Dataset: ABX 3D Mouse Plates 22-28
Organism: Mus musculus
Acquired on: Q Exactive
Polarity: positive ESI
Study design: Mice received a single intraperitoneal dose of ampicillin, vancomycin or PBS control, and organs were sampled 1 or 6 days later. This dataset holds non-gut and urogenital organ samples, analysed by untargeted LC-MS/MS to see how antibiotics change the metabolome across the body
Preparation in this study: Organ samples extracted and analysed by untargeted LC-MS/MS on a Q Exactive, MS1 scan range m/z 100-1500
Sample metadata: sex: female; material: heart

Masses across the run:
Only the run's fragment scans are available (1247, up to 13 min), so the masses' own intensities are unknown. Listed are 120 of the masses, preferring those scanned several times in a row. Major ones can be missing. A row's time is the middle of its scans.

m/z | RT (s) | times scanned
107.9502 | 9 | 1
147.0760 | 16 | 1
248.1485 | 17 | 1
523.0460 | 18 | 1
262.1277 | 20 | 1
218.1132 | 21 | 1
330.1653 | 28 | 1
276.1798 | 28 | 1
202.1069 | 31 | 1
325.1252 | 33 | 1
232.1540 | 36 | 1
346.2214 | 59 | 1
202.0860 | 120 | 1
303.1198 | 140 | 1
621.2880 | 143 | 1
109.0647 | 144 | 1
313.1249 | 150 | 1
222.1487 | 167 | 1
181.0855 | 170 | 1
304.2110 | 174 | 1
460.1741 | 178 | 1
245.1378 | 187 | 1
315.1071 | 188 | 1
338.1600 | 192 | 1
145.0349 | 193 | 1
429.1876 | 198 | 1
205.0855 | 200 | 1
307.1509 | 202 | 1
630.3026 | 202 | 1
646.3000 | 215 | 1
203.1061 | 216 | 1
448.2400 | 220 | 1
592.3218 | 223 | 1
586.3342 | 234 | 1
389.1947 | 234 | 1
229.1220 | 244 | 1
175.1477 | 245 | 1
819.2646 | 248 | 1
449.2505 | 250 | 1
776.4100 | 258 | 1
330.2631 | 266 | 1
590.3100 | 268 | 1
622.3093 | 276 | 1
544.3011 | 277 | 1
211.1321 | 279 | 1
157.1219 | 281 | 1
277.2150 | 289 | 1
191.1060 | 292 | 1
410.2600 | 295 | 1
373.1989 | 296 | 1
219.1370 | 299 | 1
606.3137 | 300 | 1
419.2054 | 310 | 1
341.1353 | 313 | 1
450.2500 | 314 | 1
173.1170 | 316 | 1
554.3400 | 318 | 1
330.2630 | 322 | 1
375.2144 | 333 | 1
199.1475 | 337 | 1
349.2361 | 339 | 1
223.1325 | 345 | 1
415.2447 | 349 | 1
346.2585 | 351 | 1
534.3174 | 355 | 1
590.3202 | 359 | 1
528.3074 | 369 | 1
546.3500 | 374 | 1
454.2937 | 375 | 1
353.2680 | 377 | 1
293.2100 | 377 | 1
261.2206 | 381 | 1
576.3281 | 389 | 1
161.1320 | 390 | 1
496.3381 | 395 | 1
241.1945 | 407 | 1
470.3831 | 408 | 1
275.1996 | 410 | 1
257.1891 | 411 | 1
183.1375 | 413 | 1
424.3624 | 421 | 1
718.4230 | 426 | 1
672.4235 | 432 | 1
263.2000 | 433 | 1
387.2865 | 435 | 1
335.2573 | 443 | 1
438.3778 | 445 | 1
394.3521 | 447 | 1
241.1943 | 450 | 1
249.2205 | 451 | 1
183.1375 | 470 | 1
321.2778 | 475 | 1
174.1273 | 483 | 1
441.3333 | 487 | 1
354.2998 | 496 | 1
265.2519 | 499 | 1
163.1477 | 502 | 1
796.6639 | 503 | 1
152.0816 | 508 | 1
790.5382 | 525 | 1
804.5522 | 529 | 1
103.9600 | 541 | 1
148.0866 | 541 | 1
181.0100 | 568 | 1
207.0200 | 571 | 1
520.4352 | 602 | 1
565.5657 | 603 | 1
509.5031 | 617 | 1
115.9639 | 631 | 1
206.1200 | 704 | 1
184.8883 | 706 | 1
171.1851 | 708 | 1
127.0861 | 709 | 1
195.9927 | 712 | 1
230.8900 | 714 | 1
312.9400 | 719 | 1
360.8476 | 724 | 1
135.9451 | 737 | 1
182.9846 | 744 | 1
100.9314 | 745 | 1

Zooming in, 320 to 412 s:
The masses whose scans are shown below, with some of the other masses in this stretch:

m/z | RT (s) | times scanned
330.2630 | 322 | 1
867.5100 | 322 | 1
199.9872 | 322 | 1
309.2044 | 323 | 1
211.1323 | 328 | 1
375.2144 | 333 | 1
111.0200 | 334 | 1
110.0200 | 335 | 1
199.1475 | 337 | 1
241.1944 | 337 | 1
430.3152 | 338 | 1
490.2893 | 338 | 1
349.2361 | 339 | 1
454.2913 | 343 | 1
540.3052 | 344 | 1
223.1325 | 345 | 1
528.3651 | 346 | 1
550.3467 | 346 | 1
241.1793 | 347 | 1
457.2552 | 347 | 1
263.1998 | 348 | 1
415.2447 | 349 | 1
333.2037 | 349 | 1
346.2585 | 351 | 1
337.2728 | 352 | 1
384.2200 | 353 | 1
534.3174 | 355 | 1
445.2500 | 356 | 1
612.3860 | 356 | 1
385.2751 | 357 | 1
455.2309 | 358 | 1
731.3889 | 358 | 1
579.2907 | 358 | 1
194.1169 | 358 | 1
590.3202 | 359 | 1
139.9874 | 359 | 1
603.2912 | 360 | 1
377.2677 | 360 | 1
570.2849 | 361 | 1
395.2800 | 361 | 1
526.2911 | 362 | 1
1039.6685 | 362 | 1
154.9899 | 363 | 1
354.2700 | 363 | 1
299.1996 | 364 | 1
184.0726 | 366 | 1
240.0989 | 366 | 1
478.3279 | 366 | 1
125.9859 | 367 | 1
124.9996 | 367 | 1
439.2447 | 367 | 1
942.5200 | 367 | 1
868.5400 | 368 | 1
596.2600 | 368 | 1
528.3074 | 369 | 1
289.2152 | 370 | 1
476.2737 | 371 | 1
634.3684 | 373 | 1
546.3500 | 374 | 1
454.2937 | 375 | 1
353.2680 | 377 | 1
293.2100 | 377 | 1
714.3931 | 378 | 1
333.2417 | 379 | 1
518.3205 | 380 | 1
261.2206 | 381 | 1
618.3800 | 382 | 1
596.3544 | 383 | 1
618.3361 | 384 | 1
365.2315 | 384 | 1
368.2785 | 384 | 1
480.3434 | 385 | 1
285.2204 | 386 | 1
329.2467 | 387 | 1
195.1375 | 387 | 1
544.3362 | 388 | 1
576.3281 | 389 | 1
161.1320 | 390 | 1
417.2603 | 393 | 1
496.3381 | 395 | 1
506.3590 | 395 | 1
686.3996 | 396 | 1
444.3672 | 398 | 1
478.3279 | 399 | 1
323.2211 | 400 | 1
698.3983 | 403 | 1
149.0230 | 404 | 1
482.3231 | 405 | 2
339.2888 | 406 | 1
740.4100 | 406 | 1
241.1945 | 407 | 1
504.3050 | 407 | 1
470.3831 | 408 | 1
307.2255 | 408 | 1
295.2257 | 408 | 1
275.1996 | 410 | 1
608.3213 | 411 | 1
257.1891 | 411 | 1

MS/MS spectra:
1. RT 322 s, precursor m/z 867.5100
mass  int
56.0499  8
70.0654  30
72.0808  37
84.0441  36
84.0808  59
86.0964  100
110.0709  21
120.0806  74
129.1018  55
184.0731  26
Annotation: By mass alone: 129.1018 C6H13N2O+, 120.0806 C8H10N+, 110.0709 C5H8N3+, 86.0964 C5H12N+, 84.0808 C5H10N+, 84.0441 C4H6NO+, 72.0808 C4H10N+, 70.0654 C4H8N+, 56.0499 C3H6N+. Often a marker: 120.0806 (phenylalanine immonium), 110.0709 (histidine immonium), 84.0808 (lysine or pipecolate immonium); isomers are possible.

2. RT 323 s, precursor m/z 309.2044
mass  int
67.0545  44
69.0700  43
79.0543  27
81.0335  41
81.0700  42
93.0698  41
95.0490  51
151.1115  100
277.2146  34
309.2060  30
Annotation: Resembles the [M+H]+ spectrum of FA 18:3;O (m/z 295.2268); the precursor differs by +O -H2. Ion C18H29O4+, neutral C18H28O4. Most simply CH2 oxidized to a carbonyl, position undetermined. Treat the relationship as a lead only.
Peak assignments: m/z 67.0545 C5H7+; m/z 69.0700 C5H9+; m/z 79.0543 C6H7+; m/z 81.0335 C5H5O+; m/z 81.0700 C6H9+; m/z 93.0698 C7H9+; m/z 95.0490 C6H7O+; m/z 151.1115 C10H15O+; m/z 309.2060 precursor

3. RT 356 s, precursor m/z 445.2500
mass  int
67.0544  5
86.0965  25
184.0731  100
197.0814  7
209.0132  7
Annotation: By mass alone: 86.0965 C5H12N+, 67.0544 C5H7+.

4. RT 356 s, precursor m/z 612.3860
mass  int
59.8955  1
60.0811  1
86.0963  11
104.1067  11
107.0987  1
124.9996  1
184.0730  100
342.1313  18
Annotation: Formula candidates: C29H59NO10P+ 0.62; C34H55NNaO7+ 0.12. Assuming C29H59NO10P+: fragments: 342.1313 C12H25NO8P+, 184.0730 C5H15NO4P+, 104.1067 C5H14NO+, 86.0963 C5H12N+.

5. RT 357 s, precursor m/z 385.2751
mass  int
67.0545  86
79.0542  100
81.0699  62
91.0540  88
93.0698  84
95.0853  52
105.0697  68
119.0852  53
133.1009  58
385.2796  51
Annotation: By mass alone: 133.1009 C10H13+, 119.0852 C9H11+, 105.0697 C8H9+, 95.0853 C7H11+, 93.0698 C7H9+, 91.0540 C7H7+, 81.0699 C6H9+, 79.0542 C6H7+, 67.0545 C5H7+. Often a marker: 91.0540 (benzyl or tropylium); isomers are possible.

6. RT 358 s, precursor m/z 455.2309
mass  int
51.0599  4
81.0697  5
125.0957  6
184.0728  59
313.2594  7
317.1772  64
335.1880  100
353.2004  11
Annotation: Formula candidates: C21H35N4O5S+ 0.31. By mass alone: 125.0957 C8H13O+, 81.0697 C6H9+.

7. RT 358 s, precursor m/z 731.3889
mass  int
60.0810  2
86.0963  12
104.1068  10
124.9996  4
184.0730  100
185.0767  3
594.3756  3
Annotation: By mass alone: 104.1068 C5H14NO+, 86.0963 C5H12N+.

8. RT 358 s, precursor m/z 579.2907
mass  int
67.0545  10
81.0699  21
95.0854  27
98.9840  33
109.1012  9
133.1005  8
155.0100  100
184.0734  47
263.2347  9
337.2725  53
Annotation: By mass alone: 133.1005 C10H13+, 109.1012 C8H13+, 95.0854 C7H11+, 81.0699 C6H9+, 67.0545 C5H7+.

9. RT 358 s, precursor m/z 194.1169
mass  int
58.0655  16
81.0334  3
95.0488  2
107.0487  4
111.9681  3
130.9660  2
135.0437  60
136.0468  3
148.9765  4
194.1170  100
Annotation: Tentatively (4-carboxyphenyl)methyl-trimethylazanium, C[N+](C)(C)Cc1ccc(C(=O)O)cc1 (C11H16NO2, [M]+). Confidence 0.56.
Structure candidates for C11H16NO2 [M]+, most likely first: (4-carboxyphenyl)methyl-trimethylazanium, C[N+](C)(C)Cc1ccc(C(=O)O)cc1 56%; (3-carboxyphenyl)methyl-trimethylazanium, C[N+](C)(C)Cc1cccc(C(=O)O)c1 6%; none of these 38%
Peak assignments: m/z 58.0655 C3H8N+; m/z 81.0334 C5H5O+; m/z 107.0487 C7H7O+ (loss of C4H9NO); m/z 135.0437 C8H7O2+ (loss of C3H9N); m/z 194.1170 precursor

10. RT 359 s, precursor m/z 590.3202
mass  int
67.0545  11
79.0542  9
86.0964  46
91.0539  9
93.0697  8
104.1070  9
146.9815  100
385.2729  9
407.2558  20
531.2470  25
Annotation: Tentatively the lipid LPC 22:6 (C30H50NO7P, [M+Na]+). Confidence 0.60.
Peak assignments: m/z 67.0545 C5H7+; m/z 79.0542 C6H7+; m/z 86.0964 C5H12N+; m/z 91.0539 C7H7+; m/z 93.0697 C7H9+; m/z 104.1070 C5H14NO+; m/z 146.9815 C2H5NaO4P+; m/z 385.2729 C25H37O3+; m/z 531.2470 C27H41NaO7P+ (loss of C3H9N)

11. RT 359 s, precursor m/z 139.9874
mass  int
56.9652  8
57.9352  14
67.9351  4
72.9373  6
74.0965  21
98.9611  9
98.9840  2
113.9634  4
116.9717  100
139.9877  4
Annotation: Likely inorganic or metal-containing ion. Confidence 0.80.

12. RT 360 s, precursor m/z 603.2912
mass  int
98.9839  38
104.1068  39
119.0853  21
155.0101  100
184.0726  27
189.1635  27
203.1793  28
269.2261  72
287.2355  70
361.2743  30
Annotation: Ion formula probably C29H48O11P+. Confidence 0.69.
Peak assignments: m/z 98.9839 H4O4P+; m/z 119.0853 C9H11+; m/z 155.0101 C3H8O5P+; m/z 189.1635 C14H21+; m/z 203.1793 C15H23+; m/z 269.2261 C20H29+; m/z 287.2355 C20H31O+; m/z 361.2743 C23H37O3+

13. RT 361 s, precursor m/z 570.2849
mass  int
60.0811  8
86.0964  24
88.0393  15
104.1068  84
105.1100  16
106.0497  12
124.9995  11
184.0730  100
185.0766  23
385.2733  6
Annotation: By mass alone: 106.0497 C3H8NO3+, 104.1068 C5H14NO+, 88.0393 C3H6NO2+, 86.0964 C5H12N+, 60.0811 C3H10N+. Often a marker: 104.1068 (choline); isomers are possible.

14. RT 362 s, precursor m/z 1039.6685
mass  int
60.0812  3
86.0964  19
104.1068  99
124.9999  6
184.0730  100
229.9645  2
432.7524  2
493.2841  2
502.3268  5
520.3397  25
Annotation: Ion formula probably C52H101N2O14P2+. Confidence 0.80. Likely class: Glycerophospholipids.
Peak assignments: m/z 86.0964 C5H12N+; m/z 104.1068 C5H14NO+; m/z 124.9999 C2H6O4P+; m/z 184.0730 C5H15NO4P+; m/z 502.3268 C26H49NO6P+

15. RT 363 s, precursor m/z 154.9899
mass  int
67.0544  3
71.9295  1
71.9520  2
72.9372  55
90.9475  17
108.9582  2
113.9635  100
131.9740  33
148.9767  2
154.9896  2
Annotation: Likely inorganic or metal-containing ion. Confidence 0.80.

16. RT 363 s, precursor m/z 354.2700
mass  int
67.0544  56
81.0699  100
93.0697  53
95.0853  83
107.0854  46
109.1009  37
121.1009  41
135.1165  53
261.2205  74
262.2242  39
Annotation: By mass alone: 135.1165 C10H15+, 121.1009 C9H13+, 109.1009 C8H13+, 107.0854 C8H11+, 95.0853 C7H11+, 93.0697 C7H9+, 81.0699 C6H9+, 67.0544 C5H7+.

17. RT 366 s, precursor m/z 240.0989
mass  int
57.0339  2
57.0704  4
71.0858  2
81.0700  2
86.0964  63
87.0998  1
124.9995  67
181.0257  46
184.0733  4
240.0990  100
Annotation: [M]+ of C8H19NO5P; a weak lead is C[N+](C)(C)CCOP(=O)(O)OCCC=O or something close to it. Confidence 0.50. Likely class: Organic phosphoric acids and derivatives.
Peak assignments: m/z 57.0704 C4H9+; m/z 86.0964 C5H12N+; m/z 124.9995 C2H6O4P+; m/z 181.0257 C5H10O5P+ (loss of C3H9N); m/z 184.0733 C5H15NO4P+ (loss of C3H4O); m/z 240.0990 precursor

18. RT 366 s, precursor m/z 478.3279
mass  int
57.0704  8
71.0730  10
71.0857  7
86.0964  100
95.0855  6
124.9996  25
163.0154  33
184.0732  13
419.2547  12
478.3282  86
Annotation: Probably LPC 16:0, C24H50NO7P, as [M+H-H2O]+. Confidence 0.81.
Peak assignments: m/z 57.0704 C4H9+; m/z 71.0857 C5H11+; m/z 86.0964 C5H12N+; m/z 95.0855 C7H11+; m/z 124.9996 C2H6O4P+; m/z 163.0154 C5H8O4P+; m/z 184.0732 C5H15NO4P+; m/z 419.2547 C21H40O6P+ (loss of C3H9N); m/z 478.3282 precursor

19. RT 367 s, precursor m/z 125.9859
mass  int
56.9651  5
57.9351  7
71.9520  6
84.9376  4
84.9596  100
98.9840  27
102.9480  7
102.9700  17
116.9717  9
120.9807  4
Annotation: Likely inorganic or metal-containing ion. Confidence 0.80.

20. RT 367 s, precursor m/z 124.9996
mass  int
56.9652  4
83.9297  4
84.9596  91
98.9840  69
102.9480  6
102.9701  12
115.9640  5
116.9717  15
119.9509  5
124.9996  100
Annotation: Composition C2H6O4P+; not identified further. Possibly formed in the source.

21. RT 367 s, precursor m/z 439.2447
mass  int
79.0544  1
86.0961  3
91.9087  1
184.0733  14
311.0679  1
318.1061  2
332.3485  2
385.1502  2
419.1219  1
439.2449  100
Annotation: By mass alone: 86.0961 C5H12N+, 79.0544 C6H7+.

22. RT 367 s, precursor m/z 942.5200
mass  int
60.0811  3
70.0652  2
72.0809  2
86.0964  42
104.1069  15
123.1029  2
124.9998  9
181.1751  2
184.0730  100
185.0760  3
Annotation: By mass alone: 104.1069 C5H14NO+, 86.0964 C5H12N+. Often a marker: 104.1069 (choline); isomers are possible.

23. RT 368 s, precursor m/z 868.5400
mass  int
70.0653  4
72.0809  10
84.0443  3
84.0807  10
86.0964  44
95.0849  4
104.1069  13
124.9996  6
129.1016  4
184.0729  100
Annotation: By mass alone: 104.1069 C5H14NO+, 86.0964 C5H12N+, 84.0807 C5H10N+, 72.0809 C4H10N+.

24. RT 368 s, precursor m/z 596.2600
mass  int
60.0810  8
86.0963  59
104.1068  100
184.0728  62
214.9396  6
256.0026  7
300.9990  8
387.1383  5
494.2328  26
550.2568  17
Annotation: By mass alone: 104.1068 C5H14NO+, 86.0963 C5H12N+, 60.0810 C3H10N+. Often a marker: 104.1068 (choline); isomers are possible.

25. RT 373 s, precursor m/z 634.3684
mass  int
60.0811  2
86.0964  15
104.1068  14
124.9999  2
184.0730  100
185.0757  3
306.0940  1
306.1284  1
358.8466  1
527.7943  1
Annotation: Composition C31H57NO10P+; not identified further. Confidence 0.98. Likely class: Glycerophospholipids.
Peak assignments: m/z 86.0964 C5H12N+; m/z 104.1068 C5H14NO+; m/z 184.0730 C5H15NO4P+

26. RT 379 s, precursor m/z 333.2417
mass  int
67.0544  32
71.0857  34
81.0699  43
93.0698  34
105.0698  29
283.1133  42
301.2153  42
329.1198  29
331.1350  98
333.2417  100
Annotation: Composition C21H33O3+; not identified further. Confidence 0.99.
Peak assignments: m/z 67.0544 C5H7+; m/z 71.0857 C5H11+; m/z 81.0699 C6H9+; m/z 93.0698 C7H9+; m/z 105.0698 C8H9+; m/z 301.2153 C20H29O2+ (loss of CH4O); m/z 333.2417 precursor

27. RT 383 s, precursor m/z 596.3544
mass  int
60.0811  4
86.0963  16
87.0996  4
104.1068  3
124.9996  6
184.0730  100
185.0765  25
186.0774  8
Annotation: Probably PC 20:1;O2, C28H54NO10P, as [M+H]+. Confidence 0.77.
Peak assignments: m/z 86.0963 C5H12N+; m/z 124.9996 C2H6O4P+; m/z 184.0730 C5H15NO4P+

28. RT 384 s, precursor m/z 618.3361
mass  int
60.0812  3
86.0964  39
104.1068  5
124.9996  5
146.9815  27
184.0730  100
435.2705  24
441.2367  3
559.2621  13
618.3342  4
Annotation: Comes out with scan 27, and the two masses fit one molecule, C28H54NO10P, as [M+H]+ there and [M+Na]+ here. The ion is then C28H54NNaO10P+.
Peak assignments: m/z 86.0964 C5H12N+; m/z 104.1068 C5H14NO+; m/z 146.9815 C2H5NaO4P+; m/z 435.2705 C23H40NaO6+; m/z 559.2621 C25H45NaO10P+ (loss of C3H9N); m/z 618.3342 precursor

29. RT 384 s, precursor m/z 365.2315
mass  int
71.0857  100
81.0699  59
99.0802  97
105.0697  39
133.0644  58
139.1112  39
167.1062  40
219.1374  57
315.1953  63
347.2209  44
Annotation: Composition C21H33O5+; not identified further. Confidence 0.99.
Peak assignments: m/z 71.0857 C5H11+; m/z 81.0699 C6H9+; m/z 99.0802 C6H11O+; m/z 105.0697 C8H9+; m/z 133.0644 C9H9O+; m/z 139.1112 C9H15O+; m/z 167.1062 C10H15O2+; m/z 219.1374 C14H19O2+; m/z 315.1953 C20H27O3+; m/z 347.2209 C21H31O4+ (loss of H2O)

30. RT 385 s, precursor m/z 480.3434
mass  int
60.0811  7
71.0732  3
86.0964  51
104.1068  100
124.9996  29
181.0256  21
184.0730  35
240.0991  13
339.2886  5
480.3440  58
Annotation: Composition C24H51NO6P+; not identified further. Confidence 1.00.
Peak assignments: m/z 60.0811 C3H10N+; m/z 86.0964 C5H12N+; m/z 104.1068 C5H14NO+; m/z 124.9996 C2H6O4P+; m/z 181.0256 C5H10O5P+; m/z 184.0730 C5H15NO4P+; m/z 240.0991 C8H19NO5P+; m/z 339.2886 C21H39O3+; m/z 480.3440 precursor

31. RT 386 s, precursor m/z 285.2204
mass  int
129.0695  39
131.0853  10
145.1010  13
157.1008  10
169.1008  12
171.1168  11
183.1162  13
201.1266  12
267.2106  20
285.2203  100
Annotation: Composition C20H29O+; not identified further. Confidence 1.00.
Peak assignments: m/z 129.0695 C10H9+; m/z 131.0853 C10H11+; m/z 145.1010 C11H13+; m/z 157.1008 C12H13+; m/z 169.1008 C13H13+; m/z 171.1168 C13H15+; m/z 183.1162 C14H15+; m/z 201.1266 C14H17O+ (loss of C6H12); m/z 267.2106 C20H27+ (loss of H2O); m/z 285.2203 precursor

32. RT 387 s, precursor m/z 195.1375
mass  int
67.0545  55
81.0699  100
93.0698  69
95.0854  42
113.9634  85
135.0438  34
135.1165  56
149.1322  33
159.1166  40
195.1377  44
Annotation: Ion C12H19O2+, likely [M+H]+ of C12H18O2; structure open. Confidence 0.93. Likely class: Lactones.
Peak assignments: m/z 67.0545 C5H7+; m/z 81.0699 C6H9+; m/z 93.0698 C7H9+; m/z 95.0854 C7H11+; m/z 135.1165 C10H15+ (loss of C2H4O2); m/z 149.1322 C11H17+ (loss of CH2O2); m/z 159.1166 C12H15+ (loss of 2 H2O); m/z 195.1377 precursor

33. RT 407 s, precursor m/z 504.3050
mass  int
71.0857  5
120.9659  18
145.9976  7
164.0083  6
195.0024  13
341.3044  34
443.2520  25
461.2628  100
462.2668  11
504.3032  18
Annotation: [M+Na]+ of LPE 18:0, C23H48NO7P; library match, given at the level the spectrum supports. (lysophosphatidylethanolamine).
Peak assignments: m/z 145.9976 C2H6NNaO3P+; m/z 164.0083 C2H8NNaO4P+; m/z 195.0024 C3H9NaO6P+; m/z 341.3044 C21H41O3+; m/z 443.2520 C21H41NaO6P+ (loss of C2H7NO); m/z 461.2628 C21H43NaO7P+ (loss of C2H5N); m/z 504.3032 precursor

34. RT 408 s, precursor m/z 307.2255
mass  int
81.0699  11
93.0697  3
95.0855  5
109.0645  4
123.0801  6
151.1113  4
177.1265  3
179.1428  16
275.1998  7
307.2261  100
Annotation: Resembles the [M+H]+ spectrum of FA 18:3;O (m/z 295.2268); the precursor differs by +C. Likely C19H30O3, observed as [M+H]+. The scaffold is a hypothesis.
Peak assignments: m/z 81.0699 C6H9+; m/z 93.0697 C7H9+; m/z 95.0855 C7H11+; m/z 109.0645 C7H9O+; m/z 123.0801 C8H11O+; m/z 151.1113 C10H15O+; m/z 177.1265 C12H17O+; m/z 179.1428 C12H19O+; m/z 307.2261 precursor

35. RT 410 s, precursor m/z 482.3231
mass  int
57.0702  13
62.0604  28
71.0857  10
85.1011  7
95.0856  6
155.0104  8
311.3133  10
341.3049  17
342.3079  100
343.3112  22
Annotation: Appears at about the same time as scan 33, and the two masses fit one molecule, C23H48NO7P, as [M+Na]+ there and [M+H]+ here. The ion is then C23H49NO7P+.

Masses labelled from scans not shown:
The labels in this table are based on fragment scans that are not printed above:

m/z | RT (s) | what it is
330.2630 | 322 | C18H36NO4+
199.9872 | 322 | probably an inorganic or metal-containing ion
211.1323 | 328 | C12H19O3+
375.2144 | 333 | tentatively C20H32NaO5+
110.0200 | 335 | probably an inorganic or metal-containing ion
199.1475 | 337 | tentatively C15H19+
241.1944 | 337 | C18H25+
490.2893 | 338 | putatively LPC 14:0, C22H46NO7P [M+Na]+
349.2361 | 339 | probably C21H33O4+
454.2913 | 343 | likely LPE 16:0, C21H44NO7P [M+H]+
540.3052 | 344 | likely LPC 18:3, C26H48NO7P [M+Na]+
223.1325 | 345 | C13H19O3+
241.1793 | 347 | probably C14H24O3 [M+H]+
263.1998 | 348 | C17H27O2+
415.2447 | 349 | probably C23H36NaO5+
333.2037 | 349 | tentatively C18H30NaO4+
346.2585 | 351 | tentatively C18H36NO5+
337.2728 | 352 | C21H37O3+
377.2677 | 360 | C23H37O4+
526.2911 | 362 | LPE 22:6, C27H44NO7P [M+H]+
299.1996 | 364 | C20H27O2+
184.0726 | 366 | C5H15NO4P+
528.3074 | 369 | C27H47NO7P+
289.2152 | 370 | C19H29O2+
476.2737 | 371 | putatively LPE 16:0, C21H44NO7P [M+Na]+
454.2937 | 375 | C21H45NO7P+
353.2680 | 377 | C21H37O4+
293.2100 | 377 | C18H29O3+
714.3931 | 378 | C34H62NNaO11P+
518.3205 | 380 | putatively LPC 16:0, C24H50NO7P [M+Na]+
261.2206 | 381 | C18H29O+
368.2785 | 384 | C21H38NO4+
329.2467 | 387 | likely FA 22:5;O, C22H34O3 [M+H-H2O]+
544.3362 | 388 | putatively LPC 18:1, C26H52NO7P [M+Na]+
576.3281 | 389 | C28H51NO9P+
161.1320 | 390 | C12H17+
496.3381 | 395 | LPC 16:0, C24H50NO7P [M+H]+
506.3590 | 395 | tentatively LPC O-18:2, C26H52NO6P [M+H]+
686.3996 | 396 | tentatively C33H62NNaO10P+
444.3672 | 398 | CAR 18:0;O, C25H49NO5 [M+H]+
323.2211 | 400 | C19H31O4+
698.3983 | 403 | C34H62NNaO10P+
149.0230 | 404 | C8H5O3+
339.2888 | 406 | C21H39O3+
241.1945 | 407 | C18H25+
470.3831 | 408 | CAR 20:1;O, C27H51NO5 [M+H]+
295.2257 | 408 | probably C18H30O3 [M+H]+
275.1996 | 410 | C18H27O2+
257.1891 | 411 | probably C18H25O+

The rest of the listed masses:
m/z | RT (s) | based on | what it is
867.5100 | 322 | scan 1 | unknown
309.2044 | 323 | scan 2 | probably C18H28O4 [M+H]+
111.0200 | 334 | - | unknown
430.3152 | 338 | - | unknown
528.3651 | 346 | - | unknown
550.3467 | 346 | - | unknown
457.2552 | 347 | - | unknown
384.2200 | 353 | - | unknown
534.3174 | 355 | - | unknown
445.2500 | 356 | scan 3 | unknown
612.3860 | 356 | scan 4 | unknown
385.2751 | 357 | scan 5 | unknown
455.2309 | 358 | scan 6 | unknown
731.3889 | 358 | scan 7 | unknown
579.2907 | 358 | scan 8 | unknown
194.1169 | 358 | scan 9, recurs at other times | tentatively (4-carboxyphenyl)methyl-trimethylazanium, C11H16NO2 [M]+, usually a lab contaminant (perhaps background, or a peak's tail)
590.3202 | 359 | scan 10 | tentatively LPC 22:6, C30H50NO7P [M+Na]+
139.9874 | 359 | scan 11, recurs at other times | probably an inorganic or metal-containing ion (perhaps background, or a peak's tail)
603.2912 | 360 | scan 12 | tentatively C29H48O11P+
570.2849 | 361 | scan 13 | unknown
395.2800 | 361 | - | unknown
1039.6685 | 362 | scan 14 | tentatively C52H101N2O14P2+
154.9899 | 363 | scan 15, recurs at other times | probably an inorganic or metal-containing ion (perhaps background, or a peak's tail)
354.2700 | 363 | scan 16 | unknown
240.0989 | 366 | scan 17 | tentatively C[N+](C)(C)CCOP(=O)(O)OCCC=O or an isomer, C8H19NO5P [M]+
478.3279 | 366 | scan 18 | likely LPC 16:0, C24H50NO7P [M+H-H2O]+
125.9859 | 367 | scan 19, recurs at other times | probably an inorganic or metal-containing ion (perhaps background, or a peak's tail)
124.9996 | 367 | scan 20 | probably C2H6O4P+
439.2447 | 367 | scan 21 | unknown
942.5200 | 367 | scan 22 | unknown
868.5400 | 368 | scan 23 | unknown
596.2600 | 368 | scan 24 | unknown
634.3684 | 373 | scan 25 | C31H57NO10P+
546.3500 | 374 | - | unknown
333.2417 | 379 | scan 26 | C21H33O3+
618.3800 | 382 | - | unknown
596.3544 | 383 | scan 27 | likely PC 20:1;O2, C28H54NO10P [M+H]+
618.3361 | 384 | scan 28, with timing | probably [M+Na]+ of the molecule that gives 596.3544 (likely PC 20:1;O2)
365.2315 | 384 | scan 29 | C21H33O5+
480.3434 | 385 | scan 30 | C24H51NO6P+
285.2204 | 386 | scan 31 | C20H29O+
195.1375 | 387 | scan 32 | probably C12H18O2 [M+H]+
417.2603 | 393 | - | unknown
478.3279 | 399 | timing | probably [M+H-H2O]+ of the molecule that gives 496.3381 (LPC 16:0)
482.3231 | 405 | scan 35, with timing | probably [M+H]+ of the molecule that gives 504.3050 (putatively LPE 18:0)
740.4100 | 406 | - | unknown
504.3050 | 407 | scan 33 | putatively LPE 18:0, C23H48NO7P [M+Na]+
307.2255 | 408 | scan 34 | probably C19H30O3 [M+H]+
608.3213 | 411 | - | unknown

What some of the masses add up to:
- At 383 s, 2 masses probably come from one molecule, likely PC 20:1;O2 (C28H54NO10P): 596.3544 [M+H]+ and 618.3361 [M+Na]+.
- At 395 s, 2 masses probably come from one molecule, LPC 16:0 (C24H50NO7P): 496.3381 [M+H]+ and 478.3279 [M+H-H2O]+.
- At 407 s, 2 masses probably come from one molecule, putatively LPE 18:0 (C23H48NO7P): 504.3050 [M+Na]+ and 482.3231 [M+H]+.